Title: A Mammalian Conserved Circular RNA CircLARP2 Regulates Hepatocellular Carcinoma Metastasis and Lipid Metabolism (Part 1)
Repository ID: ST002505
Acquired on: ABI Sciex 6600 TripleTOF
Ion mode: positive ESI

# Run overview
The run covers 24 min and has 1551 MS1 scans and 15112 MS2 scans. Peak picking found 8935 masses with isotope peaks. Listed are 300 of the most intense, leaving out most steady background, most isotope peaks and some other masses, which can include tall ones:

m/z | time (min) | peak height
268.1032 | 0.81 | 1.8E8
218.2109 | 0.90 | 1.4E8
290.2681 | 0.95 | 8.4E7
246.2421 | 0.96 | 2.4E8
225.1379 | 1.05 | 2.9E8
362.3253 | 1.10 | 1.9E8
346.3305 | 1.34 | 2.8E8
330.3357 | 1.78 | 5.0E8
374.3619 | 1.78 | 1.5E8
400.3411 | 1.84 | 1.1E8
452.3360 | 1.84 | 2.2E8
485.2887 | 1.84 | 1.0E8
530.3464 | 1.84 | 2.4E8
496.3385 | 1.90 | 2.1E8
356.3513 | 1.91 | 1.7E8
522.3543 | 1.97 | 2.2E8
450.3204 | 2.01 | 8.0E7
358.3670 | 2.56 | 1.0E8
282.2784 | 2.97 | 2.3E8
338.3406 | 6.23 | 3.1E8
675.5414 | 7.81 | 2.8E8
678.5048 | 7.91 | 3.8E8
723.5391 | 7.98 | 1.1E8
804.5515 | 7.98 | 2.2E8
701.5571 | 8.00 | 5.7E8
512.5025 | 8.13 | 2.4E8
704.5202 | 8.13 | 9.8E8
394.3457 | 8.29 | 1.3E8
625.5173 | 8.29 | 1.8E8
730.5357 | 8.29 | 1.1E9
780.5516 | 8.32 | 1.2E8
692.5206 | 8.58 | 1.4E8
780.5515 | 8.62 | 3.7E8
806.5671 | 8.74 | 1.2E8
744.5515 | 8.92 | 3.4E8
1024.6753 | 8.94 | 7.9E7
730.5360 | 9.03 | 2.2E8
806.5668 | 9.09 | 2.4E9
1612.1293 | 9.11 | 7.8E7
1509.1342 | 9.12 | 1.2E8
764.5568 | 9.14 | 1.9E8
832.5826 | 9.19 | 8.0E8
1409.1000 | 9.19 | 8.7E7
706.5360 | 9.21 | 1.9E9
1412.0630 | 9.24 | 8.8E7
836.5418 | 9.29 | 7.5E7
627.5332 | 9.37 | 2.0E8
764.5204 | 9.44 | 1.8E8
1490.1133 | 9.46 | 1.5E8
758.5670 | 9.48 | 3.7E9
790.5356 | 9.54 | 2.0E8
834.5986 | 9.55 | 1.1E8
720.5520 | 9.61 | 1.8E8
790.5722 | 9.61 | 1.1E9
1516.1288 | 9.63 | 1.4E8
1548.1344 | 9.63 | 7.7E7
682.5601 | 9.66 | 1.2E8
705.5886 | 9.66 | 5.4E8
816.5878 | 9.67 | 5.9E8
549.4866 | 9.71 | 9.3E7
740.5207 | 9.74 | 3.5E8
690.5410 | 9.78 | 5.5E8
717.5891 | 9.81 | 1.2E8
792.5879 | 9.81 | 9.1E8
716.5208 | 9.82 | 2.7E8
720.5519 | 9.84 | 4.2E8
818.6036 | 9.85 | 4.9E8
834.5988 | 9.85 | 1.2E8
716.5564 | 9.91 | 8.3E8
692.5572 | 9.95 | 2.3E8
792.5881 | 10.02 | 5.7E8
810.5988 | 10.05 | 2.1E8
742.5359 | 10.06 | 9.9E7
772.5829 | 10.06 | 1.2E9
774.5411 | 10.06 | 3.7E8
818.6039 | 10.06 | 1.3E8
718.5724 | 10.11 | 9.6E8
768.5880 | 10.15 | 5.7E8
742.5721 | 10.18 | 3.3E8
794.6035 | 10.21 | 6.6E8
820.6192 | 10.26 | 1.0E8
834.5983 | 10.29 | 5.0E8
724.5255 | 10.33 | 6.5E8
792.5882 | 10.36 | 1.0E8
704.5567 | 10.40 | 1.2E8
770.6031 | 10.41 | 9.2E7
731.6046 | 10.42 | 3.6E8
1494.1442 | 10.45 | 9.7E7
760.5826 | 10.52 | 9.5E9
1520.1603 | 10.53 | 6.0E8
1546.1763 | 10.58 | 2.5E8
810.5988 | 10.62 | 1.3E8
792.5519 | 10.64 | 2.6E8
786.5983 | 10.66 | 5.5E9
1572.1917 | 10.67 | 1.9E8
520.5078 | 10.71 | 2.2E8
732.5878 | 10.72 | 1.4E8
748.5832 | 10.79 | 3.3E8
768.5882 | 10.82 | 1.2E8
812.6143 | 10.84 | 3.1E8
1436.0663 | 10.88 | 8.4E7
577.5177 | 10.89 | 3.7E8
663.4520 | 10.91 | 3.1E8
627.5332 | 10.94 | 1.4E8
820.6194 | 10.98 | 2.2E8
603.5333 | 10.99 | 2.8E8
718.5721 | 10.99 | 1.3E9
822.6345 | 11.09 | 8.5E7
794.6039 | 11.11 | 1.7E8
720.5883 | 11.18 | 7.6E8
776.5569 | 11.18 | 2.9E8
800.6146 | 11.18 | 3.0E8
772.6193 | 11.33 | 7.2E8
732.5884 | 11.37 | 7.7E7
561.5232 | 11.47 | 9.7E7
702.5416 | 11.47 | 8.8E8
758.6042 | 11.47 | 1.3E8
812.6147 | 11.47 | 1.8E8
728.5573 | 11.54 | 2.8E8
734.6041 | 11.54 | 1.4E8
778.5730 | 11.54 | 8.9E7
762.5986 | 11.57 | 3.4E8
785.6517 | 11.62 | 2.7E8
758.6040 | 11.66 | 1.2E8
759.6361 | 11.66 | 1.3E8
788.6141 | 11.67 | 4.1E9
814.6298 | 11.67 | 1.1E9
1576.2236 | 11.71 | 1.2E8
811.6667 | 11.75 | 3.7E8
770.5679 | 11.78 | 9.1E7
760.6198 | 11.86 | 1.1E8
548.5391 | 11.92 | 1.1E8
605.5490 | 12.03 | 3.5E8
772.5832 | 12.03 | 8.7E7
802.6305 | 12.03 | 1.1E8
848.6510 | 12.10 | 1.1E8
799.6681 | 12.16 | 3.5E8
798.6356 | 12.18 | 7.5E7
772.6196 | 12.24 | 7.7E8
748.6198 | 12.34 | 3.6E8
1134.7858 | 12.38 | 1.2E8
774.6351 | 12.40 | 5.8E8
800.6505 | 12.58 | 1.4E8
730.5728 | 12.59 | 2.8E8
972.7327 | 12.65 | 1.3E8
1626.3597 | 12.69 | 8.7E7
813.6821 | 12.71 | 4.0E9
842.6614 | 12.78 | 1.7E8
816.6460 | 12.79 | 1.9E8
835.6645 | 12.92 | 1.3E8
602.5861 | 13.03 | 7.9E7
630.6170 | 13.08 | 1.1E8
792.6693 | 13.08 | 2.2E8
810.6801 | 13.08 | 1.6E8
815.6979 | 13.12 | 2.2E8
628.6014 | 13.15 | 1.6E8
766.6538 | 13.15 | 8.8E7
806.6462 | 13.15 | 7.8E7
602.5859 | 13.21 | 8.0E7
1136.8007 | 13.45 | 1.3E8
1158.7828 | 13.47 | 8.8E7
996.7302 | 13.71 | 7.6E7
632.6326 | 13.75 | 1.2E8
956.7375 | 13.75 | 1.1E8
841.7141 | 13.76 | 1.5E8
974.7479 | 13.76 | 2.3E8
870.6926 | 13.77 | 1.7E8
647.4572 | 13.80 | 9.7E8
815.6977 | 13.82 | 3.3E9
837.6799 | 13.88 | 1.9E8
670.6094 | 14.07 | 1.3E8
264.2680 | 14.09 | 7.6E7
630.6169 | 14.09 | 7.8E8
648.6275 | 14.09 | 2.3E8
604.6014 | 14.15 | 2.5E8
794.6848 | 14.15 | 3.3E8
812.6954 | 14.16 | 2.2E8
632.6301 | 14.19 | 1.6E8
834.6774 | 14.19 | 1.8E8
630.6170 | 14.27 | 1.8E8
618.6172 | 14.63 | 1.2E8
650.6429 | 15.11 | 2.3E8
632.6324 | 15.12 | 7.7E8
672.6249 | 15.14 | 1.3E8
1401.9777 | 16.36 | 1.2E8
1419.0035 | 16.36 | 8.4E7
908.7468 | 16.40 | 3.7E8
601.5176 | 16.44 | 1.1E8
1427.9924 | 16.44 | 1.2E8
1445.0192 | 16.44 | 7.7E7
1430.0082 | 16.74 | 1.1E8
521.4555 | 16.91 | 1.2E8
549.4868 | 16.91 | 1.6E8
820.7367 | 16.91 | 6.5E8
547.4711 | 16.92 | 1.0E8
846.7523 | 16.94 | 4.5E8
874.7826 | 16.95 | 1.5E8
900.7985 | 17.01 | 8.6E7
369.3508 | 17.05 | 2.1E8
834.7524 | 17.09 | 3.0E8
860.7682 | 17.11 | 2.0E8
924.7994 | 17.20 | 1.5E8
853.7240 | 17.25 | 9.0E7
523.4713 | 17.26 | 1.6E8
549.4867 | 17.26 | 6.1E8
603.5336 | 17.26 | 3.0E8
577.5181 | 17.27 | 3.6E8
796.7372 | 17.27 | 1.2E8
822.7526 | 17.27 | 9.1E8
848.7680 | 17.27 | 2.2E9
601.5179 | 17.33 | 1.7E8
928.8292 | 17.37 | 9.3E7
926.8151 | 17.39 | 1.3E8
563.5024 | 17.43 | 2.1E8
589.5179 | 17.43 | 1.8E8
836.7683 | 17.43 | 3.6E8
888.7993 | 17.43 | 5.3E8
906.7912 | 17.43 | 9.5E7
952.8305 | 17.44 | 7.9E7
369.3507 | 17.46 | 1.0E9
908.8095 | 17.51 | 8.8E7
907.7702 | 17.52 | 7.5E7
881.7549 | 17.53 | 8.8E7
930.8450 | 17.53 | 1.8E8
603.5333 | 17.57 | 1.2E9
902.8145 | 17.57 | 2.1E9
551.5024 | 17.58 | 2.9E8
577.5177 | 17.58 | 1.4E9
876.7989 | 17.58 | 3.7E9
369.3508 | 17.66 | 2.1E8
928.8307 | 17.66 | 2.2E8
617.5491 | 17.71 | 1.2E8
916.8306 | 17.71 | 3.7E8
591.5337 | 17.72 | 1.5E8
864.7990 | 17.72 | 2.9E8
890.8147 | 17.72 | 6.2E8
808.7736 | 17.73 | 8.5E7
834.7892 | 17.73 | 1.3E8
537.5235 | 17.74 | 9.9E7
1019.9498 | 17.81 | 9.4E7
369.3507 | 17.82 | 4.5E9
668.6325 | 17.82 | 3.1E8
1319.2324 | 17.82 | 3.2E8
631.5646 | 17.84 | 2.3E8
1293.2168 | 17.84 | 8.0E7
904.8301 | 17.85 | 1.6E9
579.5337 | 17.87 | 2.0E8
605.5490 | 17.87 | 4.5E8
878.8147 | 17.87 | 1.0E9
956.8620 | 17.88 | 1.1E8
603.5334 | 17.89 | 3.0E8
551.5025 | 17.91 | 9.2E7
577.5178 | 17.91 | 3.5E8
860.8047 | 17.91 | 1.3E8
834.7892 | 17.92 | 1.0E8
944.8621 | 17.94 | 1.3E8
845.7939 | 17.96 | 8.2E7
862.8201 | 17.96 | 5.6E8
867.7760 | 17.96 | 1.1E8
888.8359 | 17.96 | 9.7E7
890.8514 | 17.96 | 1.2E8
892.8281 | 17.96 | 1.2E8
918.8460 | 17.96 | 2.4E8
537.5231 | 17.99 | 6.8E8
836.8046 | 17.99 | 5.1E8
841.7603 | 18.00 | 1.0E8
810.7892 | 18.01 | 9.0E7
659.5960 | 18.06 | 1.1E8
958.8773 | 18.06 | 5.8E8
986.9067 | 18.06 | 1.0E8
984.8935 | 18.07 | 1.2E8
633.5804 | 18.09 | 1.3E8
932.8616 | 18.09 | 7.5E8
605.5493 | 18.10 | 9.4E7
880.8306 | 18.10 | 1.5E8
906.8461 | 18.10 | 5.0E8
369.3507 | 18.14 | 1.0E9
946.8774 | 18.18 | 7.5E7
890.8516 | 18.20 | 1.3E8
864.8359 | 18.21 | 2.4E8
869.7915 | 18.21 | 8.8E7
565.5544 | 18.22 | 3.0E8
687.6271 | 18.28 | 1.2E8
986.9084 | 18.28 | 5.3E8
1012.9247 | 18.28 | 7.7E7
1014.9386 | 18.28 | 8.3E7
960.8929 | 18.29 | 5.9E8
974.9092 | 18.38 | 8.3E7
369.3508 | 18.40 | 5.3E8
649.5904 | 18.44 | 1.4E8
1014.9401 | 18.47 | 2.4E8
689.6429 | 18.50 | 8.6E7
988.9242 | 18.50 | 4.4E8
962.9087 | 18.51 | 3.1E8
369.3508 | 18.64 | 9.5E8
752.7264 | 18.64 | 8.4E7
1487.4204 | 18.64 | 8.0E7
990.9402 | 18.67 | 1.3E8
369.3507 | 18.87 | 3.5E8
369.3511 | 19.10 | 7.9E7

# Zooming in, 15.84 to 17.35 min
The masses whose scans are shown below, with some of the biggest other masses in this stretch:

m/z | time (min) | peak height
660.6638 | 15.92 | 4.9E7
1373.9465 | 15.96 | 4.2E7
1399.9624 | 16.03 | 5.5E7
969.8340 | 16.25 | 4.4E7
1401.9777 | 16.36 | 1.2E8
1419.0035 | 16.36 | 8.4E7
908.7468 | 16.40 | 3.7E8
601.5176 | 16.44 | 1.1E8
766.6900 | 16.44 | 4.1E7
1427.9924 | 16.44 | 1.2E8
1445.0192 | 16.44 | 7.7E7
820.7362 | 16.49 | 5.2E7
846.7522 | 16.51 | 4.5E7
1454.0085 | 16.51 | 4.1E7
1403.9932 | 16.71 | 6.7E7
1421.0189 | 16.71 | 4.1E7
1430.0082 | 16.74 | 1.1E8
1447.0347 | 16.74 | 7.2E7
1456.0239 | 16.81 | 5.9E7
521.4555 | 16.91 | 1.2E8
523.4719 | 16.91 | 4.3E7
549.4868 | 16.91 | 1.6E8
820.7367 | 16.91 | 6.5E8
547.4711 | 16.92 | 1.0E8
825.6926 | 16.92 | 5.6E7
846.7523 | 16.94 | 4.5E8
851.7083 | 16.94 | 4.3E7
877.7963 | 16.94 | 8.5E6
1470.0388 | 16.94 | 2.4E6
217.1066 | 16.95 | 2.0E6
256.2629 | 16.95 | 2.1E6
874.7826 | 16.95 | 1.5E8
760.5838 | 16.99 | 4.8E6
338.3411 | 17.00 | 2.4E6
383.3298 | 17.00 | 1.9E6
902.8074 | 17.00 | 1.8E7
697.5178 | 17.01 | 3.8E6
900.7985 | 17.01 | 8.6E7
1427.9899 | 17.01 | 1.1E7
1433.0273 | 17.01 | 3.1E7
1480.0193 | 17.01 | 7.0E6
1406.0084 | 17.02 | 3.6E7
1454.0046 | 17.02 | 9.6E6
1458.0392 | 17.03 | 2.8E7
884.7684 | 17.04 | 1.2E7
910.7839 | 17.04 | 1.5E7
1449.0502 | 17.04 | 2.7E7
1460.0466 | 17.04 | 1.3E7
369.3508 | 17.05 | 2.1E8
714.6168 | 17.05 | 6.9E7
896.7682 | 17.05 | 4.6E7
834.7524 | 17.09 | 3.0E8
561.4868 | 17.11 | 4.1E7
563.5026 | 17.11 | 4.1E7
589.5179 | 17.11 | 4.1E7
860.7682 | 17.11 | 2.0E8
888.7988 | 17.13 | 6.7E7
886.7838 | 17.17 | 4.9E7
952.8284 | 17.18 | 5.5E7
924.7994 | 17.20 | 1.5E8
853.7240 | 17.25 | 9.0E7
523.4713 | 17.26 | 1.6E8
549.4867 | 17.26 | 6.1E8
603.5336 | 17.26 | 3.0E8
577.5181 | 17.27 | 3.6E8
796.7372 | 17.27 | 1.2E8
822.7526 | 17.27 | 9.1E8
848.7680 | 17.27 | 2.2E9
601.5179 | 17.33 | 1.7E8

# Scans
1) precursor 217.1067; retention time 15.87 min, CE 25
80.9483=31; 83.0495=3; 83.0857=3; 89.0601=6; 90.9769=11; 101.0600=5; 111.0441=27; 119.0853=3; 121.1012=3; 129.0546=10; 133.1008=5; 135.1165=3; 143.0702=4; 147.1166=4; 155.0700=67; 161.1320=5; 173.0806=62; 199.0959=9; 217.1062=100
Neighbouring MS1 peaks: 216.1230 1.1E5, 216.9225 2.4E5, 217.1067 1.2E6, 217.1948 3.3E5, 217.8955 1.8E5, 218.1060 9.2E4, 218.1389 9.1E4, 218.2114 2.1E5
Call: Ion C10H17O5+, likely [M+H]+ of C10H16O5; structure open.
Peak formulas, by exact mass:
- 83.0495: C5H7O+
- 83.0857: C6H11+
- 89.0601: C4H9O2+
- 101.0600: C5H9O2+
- 111.0441: C6H7O2+
- 119.0853: C9H11+
- 121.1012: C9H13+ loss of CH4O5
- 129.0546: C6H9O3+ loss of C4H8O2
- 143.0702: C7H11O3+ loss of C3H6O2
- 155.0700: C8H11O3+ loss of C2H6O2
- 173.0806: C8H13O4+ loss of C2H4O
- 199.0959: C10H15O4+ loss of H2O
- 217.1062: precursor
Possible structures (probability):
- Lactone G (AA-DEG), O=C1CCCCC(=O)OCCOCCO1 as [M+H]+, p=0.29
- bis(2-hydroxyethyl) hexanedioate, O=C(CCCCC(=O)OCCO)OCCO as [M+H-H2O]+, p=0.05
- something else, p=0.66

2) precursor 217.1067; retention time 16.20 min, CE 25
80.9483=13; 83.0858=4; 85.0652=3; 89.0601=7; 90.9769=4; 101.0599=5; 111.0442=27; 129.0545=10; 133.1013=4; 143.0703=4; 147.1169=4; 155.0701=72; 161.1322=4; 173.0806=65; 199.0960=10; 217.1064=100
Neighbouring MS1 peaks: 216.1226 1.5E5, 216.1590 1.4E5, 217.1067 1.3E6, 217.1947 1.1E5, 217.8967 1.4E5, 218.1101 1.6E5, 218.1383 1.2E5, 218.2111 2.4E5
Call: The ion is C10H17O5+.
Peak formulas, by exact mass:
- 83.0858: C6H11+
- 85.0652: C5H9O+
- 89.0601: C4H9O2+
- 101.0599: C5H9O2+
- 111.0442: C6H7O2+
- 129.0545: C6H9O3+ loss of C4H8O2
- 143.0703: C7H11O3+ loss of C3H6O2
- 155.0701: C8H11O3+ loss of C2H6O2
- 173.0806: C8H13O4+ loss of C2H4O
- 199.0960: C10H15O4+ loss of H2O
- 217.1064: precursor

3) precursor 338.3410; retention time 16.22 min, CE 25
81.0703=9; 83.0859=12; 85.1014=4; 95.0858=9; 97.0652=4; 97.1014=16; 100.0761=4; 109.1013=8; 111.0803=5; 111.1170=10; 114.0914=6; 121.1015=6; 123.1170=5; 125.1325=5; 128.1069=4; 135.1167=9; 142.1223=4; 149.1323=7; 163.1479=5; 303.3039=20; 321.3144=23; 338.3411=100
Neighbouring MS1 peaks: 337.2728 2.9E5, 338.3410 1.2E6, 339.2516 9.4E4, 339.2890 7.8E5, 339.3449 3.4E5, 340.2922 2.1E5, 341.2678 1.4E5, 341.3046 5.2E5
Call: Ion C22H44NO+, likely [M+H]+ of C22H43NO; structure open. Likely class: Fatty Acyls.
Peak formulas, by exact mass:
- 81.0703: C6H9+
- 83.0859: C6H11+
- 85.1014: C6H13+
- 95.0858: C7H11+
- 97.0652: C6H9O+
- 97.1014: C7H13+
- 100.0761: C5H10NO+
- 109.1013: C8H13+
- 111.0803: C7H11O+
- 111.1170: C8H15+
- 114.0914: C6H12NO+
- 121.1015: C9H13+
- 123.1170: C9H15+
- 125.1325: C9H17+
- 128.1069: C7H14NO+
- 135.1167: C10H15+
- 142.1223: C8H16NO+
- 149.1323: C11H17+
- 163.1479: C12H19+
- 303.3039: C22H39+ loss of H2O + NH3
- 321.3144: C22H41O+ loss of NH3
- 338.3411: precursor

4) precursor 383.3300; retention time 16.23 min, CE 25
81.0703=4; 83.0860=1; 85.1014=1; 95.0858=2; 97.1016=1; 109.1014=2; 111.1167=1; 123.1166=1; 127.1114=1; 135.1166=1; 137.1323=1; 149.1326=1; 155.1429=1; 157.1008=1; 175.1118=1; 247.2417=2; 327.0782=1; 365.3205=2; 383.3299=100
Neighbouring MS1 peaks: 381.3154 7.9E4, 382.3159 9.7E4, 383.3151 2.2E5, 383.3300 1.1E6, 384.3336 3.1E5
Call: The ion is C27H43O+.
Peak formulas, by exact mass:
- 81.0703: C6H9+
- 83.0860: C6H11+
- 85.1014: C6H13+
- 95.0858: C7H11+
- 97.1016: C7H13+
- 109.1014: C8H13+
- 111.1167: C8H15+
- 123.1166: C9H15+
- 127.1114: C8H15O+
- 135.1166: C10H15+
- 137.1323: C10H17+
- 149.1326: C11H17+
- 155.1429: C10H19O+
- 157.1008: C12H13+
- 175.1118: C12H15O+
- 247.2417: C18H31+
- 365.3205: C27H41+ loss of H2O
- 383.3299: precursor
Possible structures (probability):
- 3,5-cholestadien-7-one, CC(C)CCCC(C)C1CCC2C3C(=O)C=C4C=CCCC4(C)C3CCC12C as [M+H]+, p=0.15
- Cholest-4,6-Dien-3-One, CC(C)CCCC(C)C1CCC2C3C=CC4=CC(=O)CCC4(C)C3CCC12C as [M+H]+, p=0.15
- CC(C)CCCC(C)C1CCC2C3C(C=O)=C4C=CCCC4(C)C3CCC12C as [M+H]+, p=0.04
- 7-Oxocholesterol, CC(C)CCCC(C)C1CCC2C3C(=O)C=C4CC(O)CCC4(C)C3CCC12C as [M+H-H2O]+, p=0.04
- something else, p=0.62

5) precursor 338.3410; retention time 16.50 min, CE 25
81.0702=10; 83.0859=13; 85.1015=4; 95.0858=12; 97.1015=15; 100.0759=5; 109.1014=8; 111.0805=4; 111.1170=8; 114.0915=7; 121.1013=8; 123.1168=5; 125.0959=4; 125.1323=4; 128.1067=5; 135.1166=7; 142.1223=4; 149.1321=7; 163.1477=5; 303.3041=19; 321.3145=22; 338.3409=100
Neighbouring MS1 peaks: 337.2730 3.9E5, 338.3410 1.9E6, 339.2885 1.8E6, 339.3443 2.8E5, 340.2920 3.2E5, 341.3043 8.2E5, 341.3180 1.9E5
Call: Ion C22H44NO+, likely [M+H]+ of C22H43NO; structure open. Likely class: Fatty Acyls.
Peak formulas, by exact mass:
- 81.0702: C6H9+
- 83.0859: C6H11+
- 85.1015: C6H13+
- 95.0858: C7H11+
- 97.1015: C7H13+
- 100.0759: C5H10NO+
- 109.1014: C8H13+
- 111.0805: C7H11O+
- 111.1170: C8H15+
- 114.0915: C6H12NO+
- 121.1013: C9H13+
- 123.1168: C9H15+
- 125.0959: C8H13O+
- 125.1323: C9H17+
- 128.1067: C7H14NO+
- 135.1166: C10H15+
- 142.1223: C8H16NO+
- 149.1321: C11H17+
- 163.1477: C12H19+
- 303.3041: C22H39+ loss of H2O + NH3
- 321.3145: C22H41O+ loss of NH3
- 338.3409: precursor

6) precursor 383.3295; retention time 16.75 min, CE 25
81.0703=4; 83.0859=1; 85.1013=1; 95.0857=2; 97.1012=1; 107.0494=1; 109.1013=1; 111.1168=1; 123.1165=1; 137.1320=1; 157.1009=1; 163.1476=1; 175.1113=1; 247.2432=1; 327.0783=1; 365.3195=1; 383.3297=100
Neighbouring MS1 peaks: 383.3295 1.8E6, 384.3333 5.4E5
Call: The ion is C27H43O+.
Peak formulas, by exact mass:
- 81.0703: C6H9+
- 83.0859: C6H11+
- 85.1013: C6H13+
- 95.0857: C7H11+
- 97.1012: C7H13+
- 107.0494: C7H7O+
- 109.1013: C8H13+
- 111.1168: C8H15+
- 123.1165: C9H15+
- 137.1320: C10H17+
- 157.1009: C12H13+
- 163.1476: C12H19+
- 175.1113: C12H15O+
- 247.2432: C18H31+
- 365.3195: C27H41+ loss of H2O
- 383.3297: precursor
Possible structures (probability):
- 3,5-cholestadien-7-one, CC(C)CCCC(C)C1CCC2C3C(=O)C=C4C=CCCC4(C)C3CCC12C as [M+H]+, p=0.15
- Cholest-4,6-Dien-3-One, CC(C)CCCC(C)C1CCC2C3C=CC4=CC(=O)CCC4(C)C3CCC12C as [M+H]+, p=0.15
- CC(C)CCCC(C)C1CCC2C3C(C=O)=C4C=CCCC4(C)C3CCC12C as [M+H]+, p=0.04
- 7-Oxocholesterol, CC(C)CCCC(C)C1CCC2C3C(=O)C=C4CC(O)CCC4(C)C3CCC12C as [M+H-H2O]+, p=0.04
- something else, p=0.62

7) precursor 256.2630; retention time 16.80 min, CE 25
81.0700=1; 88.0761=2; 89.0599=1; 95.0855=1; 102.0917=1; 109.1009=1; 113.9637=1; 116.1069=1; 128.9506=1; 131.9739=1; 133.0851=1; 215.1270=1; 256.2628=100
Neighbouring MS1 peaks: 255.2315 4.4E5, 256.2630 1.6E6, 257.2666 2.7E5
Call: The ion is C16H34NO+.
Peak formulas, by exact mass:
- 81.0700: C6H9+
- 88.0761: C4H10NO+
- 95.0855: C7H11+
- 102.0917: C5H12NO+
- 109.1009: C8H13+
- 116.1069: C6H14NO+
- 256.2628: precursor
Possible structures for C16H33NO [M+H]+ (probability):
- Palmitamide, CCCCCCCCCCCCCCCC(N)=O, p=0.09
- N-methylpentadecanamide, CCCCCCCCCCCCCCC(=O)NC, p=0.06
- something else, p=0.85

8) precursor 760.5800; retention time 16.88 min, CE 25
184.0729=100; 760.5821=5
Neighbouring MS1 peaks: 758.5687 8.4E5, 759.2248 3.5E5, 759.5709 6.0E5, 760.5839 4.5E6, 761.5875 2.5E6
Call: Ion C42H83NO8P+, likely [M+H]+ of C42H82NO8P; structure open.
Peak formulas, by exact mass:
- 184.0729: C5H15NO4P+
- 760.5821: precursor

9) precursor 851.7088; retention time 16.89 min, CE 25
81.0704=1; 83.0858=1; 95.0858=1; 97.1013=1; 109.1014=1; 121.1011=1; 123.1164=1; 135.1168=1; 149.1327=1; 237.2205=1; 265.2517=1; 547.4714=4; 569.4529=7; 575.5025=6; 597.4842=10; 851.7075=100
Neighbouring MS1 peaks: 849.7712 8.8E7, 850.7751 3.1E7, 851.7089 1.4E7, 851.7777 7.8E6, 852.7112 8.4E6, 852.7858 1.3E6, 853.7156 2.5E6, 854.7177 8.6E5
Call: Ion C53H96NaO6+, likely [M+Na]+ of C53H96O6; structure open.
Peak formulas, by exact mass:
- 81.0704: C6H9+
- 83.0858: C6H11+
- 95.0858: C7H11+
- 97.1013: C7H13+
- 109.1014: C8H13+
- 121.1011: C9H13+
- 123.1164: C9H15+
- 135.1168: C10H15+
- 149.1327: C11H17+
- 569.4529: C35H62NaO4+
- 597.4842: C37H66NaO4+
- 851.7075: precursor

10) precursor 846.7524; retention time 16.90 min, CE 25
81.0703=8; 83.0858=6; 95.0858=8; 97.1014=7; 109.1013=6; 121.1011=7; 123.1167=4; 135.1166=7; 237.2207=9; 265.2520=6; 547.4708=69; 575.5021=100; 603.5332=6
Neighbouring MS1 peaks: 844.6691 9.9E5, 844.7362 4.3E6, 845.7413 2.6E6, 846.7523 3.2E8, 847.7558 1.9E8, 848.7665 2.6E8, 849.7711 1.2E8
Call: Comes out with scan 9, and together they fit one molecule, C53H96O6, as [M+Na]+ there and [M+NH4]+ here. Level 3: TG 50:3 | C53H96O6 | [M+NH4]+.
Peak formulas, by exact mass:
- 81.0703: C6H9+
- 83.0858: C6H11+
- 95.0858: C7H11+
- 97.1014: C7H13+
- 109.1013: C8H13+
- 121.1011: C9H13+
- 123.1167: C9H15+
- 135.1166: C10H15+
- 237.2207: C16H29O+
- 265.2520: C18H33O+
- 547.4708: C35H63O4+
- 575.5021: C37H67O4+
- 603.5332: C39H71O4+

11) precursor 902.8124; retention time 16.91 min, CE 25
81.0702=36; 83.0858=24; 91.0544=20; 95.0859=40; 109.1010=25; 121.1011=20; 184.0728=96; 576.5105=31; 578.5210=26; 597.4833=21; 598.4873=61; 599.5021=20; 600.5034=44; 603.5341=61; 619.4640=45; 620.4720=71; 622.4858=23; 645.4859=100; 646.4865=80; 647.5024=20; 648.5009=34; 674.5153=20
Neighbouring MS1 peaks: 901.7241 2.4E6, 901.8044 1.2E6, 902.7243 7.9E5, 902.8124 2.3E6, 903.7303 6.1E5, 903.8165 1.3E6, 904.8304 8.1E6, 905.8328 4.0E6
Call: Precursor ion composition C57H108NO6+; no structure assigned.
Peak formulas, by exact mass:
- 81.0702: C6H9+
- 83.0858: C6H11+
- 91.0544: C7H7+
- 95.0859: C7H11+
- 109.1010: C8H13+
- 121.1011: C9H13+
- 576.5105: C37H68O4+•
- 603.5341: C39H71O4+

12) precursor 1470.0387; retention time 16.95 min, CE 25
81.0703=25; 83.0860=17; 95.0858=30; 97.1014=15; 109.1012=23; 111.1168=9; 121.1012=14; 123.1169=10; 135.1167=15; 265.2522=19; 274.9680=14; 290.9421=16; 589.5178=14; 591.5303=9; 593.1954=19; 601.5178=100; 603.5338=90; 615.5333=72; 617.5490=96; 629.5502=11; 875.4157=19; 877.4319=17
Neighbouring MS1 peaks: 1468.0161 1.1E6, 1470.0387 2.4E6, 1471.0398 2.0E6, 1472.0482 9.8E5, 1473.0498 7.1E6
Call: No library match. No confident formula. Low-mass fragments fit 135.1167 C10H15+, 123.1169 C9H15+, 121.1012 C9H13+, 111.1168 C8H15+, 109.1012 C8H13+, 97.1014 C7H13+, 95.0858 C7H11+, 83.0860 C6H11+, 81.0703 C6H9+.

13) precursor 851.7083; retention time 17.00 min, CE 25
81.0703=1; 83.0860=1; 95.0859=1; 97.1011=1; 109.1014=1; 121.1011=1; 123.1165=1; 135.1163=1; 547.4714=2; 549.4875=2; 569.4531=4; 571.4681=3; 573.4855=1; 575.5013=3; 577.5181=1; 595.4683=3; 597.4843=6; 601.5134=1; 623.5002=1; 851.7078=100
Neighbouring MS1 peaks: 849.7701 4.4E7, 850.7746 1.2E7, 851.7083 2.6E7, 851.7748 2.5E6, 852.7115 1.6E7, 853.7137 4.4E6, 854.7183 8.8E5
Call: Comes out with scan 10, and together they fit one molecule, C53H96O6, as [M+NH4]+ there and [M+Na]+ here. So this ion is probably C53H96NaO6+.
Peak formulas, by exact mass:
- 81.0703: C6H9+
- 83.0860: C6H11+
- 95.0859: C7H11+
- 97.1011: C7H13+
- 109.1014: C8H13+
- 121.1011: C9H13+
- 123.1165: C9H15+
- 135.1163: C10H15+
- 569.4531: C35H62NaO4+
- 573.4855: C35H66NaO4+
- 575.5013: C35H68NaO4+
- 595.4683: C37H64NaO4+
- 597.4843: C37H66NaO4+
- 623.5002: C39H68NaO4+
- 851.7078: precursor

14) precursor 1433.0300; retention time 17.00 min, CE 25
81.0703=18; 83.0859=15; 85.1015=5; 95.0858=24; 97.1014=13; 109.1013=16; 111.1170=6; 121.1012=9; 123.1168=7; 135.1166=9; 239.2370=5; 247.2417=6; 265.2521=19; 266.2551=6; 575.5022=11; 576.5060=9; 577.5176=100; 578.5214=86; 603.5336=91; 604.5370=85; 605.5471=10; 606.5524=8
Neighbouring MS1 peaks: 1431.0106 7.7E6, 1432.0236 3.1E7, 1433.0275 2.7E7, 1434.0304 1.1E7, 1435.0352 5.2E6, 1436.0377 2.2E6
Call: The ion is C79H149O17P2+. The selected precursor is its M+1 isotope peak.

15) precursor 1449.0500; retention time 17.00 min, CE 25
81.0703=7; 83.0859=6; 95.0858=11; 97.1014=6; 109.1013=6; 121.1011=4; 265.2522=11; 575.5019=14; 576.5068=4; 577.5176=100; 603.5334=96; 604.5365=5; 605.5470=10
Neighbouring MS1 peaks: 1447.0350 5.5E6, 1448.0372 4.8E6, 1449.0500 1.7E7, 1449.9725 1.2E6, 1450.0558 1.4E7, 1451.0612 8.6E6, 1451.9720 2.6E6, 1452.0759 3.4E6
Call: The ion is C79H152NO17P2+. Some main peaks are unassigned, so the spectrum may be mixed.

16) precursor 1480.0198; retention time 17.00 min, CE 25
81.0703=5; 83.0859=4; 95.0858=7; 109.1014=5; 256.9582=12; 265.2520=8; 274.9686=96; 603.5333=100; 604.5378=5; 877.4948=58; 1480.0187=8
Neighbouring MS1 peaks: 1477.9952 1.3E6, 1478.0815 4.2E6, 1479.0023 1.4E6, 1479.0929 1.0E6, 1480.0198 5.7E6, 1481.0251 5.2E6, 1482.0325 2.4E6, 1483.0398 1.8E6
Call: Tentative composition C81H150NaO17P2+. Some main peaks are unassigned, so the spectrum may be mixed.

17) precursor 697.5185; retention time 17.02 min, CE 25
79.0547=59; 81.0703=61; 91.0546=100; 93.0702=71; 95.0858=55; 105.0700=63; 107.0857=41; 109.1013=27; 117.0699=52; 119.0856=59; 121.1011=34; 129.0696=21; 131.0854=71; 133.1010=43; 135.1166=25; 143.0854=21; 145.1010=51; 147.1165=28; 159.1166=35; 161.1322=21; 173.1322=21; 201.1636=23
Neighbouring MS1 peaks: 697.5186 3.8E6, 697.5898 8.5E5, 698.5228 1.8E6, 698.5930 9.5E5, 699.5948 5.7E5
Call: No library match. Candidate ion formulas, none certain: C47H69O4+, score 0.56. The first would be C47H68O4 as [M+H]+. Under C47H69O4+: peaks explained: 201.1636 C15H21+, 173.1322 C13H17+, 161.1322 C12H17+, 159.1166 C12H15+, 147.1165 C11H15+, 145.1010 C11H13+, 143.0854 C11H11+, 135.1166 C10H15+, 133.1010 C10H13+, 131.0854 C10H11+, 129.0696 C10H9+, 121.1011 C9H13+, 119.0856 C9H11+, 117.0699 C9H9+, 109.1013 C8H13+, 107.0857 C8H11+, 105.0700 C8H9+, 95.0858 C7H11+, 93.0702 C7H9+, 91.0546 C7H7+, 81.0703 C6H9+, 79.0547 C6H7+.

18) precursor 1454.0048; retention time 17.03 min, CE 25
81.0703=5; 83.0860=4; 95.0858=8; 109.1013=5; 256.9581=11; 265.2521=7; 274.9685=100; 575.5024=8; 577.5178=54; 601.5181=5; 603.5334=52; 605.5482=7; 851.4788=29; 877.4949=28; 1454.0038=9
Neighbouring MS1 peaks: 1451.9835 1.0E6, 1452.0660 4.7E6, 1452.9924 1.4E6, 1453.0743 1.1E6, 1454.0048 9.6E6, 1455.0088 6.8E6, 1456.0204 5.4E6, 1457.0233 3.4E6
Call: The ion is C79H148NaO17P2+. This ion alone may not settle the call. Some main peaks are unassigned, so the spectrum may be mixed.

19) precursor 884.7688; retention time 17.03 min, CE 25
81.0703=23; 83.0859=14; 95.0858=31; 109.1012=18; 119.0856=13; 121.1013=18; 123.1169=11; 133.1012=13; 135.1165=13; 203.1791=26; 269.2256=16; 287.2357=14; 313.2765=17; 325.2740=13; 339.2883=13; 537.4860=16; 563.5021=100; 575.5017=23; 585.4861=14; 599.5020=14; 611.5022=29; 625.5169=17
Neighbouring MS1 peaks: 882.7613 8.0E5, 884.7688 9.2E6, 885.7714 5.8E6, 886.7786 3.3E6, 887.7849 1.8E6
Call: [M+NH4]+ of TG 53:5, C56H98O6 (rule-based lipid annotation).
Peak formulas, by exact mass:
- 81.0703: C6H9+
- 83.0859: C6H11+
- 95.0858: C7H11+
- 109.1012: C8H13+
- 119.0856: C9H11+
- 121.1013: C9H13+
- 123.1169: C9H15+
- 133.1012: C10H13+
- 135.1165: C10H15+
- 203.1791: C15H23+
- 313.2765: C22H35N+•
- 325.2740: C20H37O3+
- 563.5021: C36H67O4+
- 599.5020: C39H67O4+
- 611.5022: C40H67O4+

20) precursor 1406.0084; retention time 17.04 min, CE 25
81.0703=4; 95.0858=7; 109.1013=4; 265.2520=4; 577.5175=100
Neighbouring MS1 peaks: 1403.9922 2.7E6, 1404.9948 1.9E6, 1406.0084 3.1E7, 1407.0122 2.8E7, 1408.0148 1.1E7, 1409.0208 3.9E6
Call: The ion is C77H147O17P2+. Some main peaks are unassigned, so the spectrum may be mixed.

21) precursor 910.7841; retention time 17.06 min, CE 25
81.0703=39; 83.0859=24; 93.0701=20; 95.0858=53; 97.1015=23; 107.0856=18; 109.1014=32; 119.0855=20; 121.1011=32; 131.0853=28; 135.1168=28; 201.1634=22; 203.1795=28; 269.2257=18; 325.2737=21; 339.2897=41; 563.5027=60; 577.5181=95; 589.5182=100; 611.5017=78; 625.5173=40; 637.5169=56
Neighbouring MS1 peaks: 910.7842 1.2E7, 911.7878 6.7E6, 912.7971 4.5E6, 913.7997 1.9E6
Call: [M+NH4]+ of TG 55:6, C58H100O6 (rule-based lipid annotation).
Peak formulas, by exact mass:
- 81.0703: C6H9+
- 83.0859: C6H11+
- 93.0701: C7H9+
- 95.0858: C7H11+
- 97.1015: C7H13+
- 107.0856: C8H11+
- 109.1014: C8H13+
- 119.0855: C9H11+
- 121.1011: C9H13+
- 131.0853: C10H11+
- 135.1168: C10H15+
- 201.1634: C15H21+
- 203.1795: C15H23+
- 269.2257: C20H29+
- 325.2737: C20H37O3+
- 339.2897: C21H39O3+
- 563.5027: C36H67O4+
- 577.5181: C37H69O4+
- 589.5182: C38H69O4+

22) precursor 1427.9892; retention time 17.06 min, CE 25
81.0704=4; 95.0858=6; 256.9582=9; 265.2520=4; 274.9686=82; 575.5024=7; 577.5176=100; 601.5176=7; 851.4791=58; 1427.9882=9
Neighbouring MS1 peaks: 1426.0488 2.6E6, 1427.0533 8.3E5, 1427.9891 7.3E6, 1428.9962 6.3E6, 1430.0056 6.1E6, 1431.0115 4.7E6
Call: Tentative composition C77H146NaO17P2+. This ion alone may not settle the call. Some main peaks are unassigned, so the spectrum may be mixed.

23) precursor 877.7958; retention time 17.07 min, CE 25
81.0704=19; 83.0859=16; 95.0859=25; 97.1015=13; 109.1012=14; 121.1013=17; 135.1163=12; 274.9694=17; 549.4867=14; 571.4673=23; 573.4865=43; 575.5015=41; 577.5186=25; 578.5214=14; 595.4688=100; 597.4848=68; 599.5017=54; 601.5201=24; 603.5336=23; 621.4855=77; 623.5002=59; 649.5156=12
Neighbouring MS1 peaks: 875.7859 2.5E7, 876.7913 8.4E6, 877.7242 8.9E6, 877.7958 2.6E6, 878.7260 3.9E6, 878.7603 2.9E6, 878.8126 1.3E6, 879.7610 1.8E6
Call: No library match. No confident formula. Low-mass fragments fit 121.1013 C9H13+, 109.1012 C8H13+, 97.1015 C7H13+, 95.0859 C7H11+, 83.0859 C6H11+, 81.0704 C6H9+. The spectrum may be mixed.

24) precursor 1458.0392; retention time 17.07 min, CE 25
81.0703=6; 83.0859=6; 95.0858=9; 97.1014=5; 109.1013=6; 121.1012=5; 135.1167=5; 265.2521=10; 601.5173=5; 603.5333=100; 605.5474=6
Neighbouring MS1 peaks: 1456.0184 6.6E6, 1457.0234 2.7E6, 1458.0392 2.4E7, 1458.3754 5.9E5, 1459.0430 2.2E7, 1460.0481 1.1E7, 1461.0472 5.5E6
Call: The ion is C81H151O17P2+. Some main peaks are unassigned, so the spectrum may be mixed.

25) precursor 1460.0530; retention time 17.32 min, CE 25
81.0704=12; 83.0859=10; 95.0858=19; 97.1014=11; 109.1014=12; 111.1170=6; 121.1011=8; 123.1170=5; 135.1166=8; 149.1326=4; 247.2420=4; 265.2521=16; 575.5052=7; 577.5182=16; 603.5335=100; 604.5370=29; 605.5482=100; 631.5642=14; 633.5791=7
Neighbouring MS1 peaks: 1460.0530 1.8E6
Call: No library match. No confident formula. Low-mass fragments fit 135.1166 C10H15+, 123.1170 C9H15+, 121.1011 C9H13+, 111.1170 C8H15+, 109.1014 C8H13+, 97.1014 C7H13+, 95.0858 C7H11+, 83.0859 C6H11+, 81.0704 C6H9+.

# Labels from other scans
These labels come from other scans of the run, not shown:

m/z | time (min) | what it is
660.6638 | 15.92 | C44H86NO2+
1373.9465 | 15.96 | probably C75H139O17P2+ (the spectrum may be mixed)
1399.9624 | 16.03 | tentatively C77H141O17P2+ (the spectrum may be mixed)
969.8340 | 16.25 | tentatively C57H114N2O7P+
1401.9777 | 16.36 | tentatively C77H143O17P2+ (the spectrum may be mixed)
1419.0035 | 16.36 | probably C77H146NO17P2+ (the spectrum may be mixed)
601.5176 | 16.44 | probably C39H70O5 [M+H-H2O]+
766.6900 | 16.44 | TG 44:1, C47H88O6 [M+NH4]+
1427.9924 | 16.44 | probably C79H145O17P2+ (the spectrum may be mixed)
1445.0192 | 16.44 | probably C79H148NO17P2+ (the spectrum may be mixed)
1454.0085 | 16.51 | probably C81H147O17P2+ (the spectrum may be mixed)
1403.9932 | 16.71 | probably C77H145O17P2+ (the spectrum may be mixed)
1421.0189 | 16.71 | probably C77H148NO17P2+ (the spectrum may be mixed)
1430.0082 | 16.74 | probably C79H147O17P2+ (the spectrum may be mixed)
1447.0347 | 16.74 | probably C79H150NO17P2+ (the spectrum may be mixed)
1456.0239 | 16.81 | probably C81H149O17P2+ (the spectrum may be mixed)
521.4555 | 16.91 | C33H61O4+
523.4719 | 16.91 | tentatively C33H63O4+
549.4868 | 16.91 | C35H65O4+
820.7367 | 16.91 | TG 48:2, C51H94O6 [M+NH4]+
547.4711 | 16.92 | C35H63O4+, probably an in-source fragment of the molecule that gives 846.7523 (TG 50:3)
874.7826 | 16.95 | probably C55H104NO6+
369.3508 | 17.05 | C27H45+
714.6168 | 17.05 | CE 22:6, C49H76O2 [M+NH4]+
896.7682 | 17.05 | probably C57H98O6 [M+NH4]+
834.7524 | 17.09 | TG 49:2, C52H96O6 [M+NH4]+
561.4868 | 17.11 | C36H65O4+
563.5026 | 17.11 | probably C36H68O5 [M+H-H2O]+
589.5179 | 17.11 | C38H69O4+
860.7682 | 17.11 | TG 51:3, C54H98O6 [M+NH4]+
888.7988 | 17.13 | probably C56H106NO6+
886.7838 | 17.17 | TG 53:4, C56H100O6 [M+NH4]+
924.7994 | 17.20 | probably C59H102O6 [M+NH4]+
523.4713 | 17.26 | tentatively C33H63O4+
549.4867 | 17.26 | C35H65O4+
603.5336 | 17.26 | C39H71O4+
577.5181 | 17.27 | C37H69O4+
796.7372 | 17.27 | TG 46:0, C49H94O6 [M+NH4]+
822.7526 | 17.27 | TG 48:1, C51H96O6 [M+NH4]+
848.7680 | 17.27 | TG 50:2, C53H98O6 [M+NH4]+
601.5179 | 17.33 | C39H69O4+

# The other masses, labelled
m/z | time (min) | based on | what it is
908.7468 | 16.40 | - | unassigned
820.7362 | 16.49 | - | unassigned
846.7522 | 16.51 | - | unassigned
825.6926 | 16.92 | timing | probably [M+Na]+ of the molecule that gives 820.7367 (TG 48:2)
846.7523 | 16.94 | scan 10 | TG 50:3, C53H96O6 [M+NH4]+
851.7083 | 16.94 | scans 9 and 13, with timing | probably [M+Na]+ of the molecule that gives 846.7523 (TG 50:3)
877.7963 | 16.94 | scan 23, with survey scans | probably an isotope peak of 874.7826
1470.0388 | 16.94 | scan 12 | unassigned
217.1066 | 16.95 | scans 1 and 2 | probably C10H16O5 [M+H]+
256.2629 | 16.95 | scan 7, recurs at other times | C16H34NO+ (perhaps background, or a peak's tail)
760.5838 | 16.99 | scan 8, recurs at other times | probably C42H82NO8P [M+H]+ (perhaps background, or a peak's tail)
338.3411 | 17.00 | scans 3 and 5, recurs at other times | probably C22H43NO [M+H]+ (perhaps background, or a peak's tail)
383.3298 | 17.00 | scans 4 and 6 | C27H43O+
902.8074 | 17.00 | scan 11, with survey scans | probably an isotope peak of 900.7985, and not the ion that its scan alone suggests
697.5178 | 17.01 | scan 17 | unassigned
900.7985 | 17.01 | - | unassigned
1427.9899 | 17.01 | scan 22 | tentatively C77H146NaO17P2+ (the spectrum may be mixed)
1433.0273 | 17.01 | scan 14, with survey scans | probably an isotope peak of 1432.0236
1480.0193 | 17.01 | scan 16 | tentatively C81H150NaO17P2+ (the spectrum may be mixed)
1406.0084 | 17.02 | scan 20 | probably C77H147O17P2+ (the spectrum may be mixed)
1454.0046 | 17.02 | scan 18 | probably C79H148NaO17P2+ (the spectrum may be mixed)
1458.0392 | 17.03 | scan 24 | probably C81H151O17P2+ (the spectrum may be mixed)
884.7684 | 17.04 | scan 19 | TG 53:5, C56H98O6 [M+NH4]+
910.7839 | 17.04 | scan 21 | TG 55:6, C58H100O6 [M+NH4]+
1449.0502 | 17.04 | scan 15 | probably C79H152NO17P2+ (the spectrum may be mixed)
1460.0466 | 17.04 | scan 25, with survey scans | probably an isotope peak of 1458.0392
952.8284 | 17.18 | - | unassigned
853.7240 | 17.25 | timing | probably [M+Na]+ of the molecule that gives 848.7680 (TG 50:2)

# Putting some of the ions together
- At 16.91 min, 2 masses probably come from one molecule, TG 48:2 (C51H94O6): 820.7367 [M+NH4]+ and 825.6926 [M+Na]+.
- At 16.94 min, 3 masses probably come from one molecule, TG 50:3 (C53H96O6): 846.7523 [M+NH4]+, 851.7083 [M+Na]+ and 547.4711 fragment.
- At 17.27 min, 2 masses probably come from one molecule, TG 50:2 (C53H98O6): 848.7680 [M+NH4]+ and 853.7240 [M+Na]+.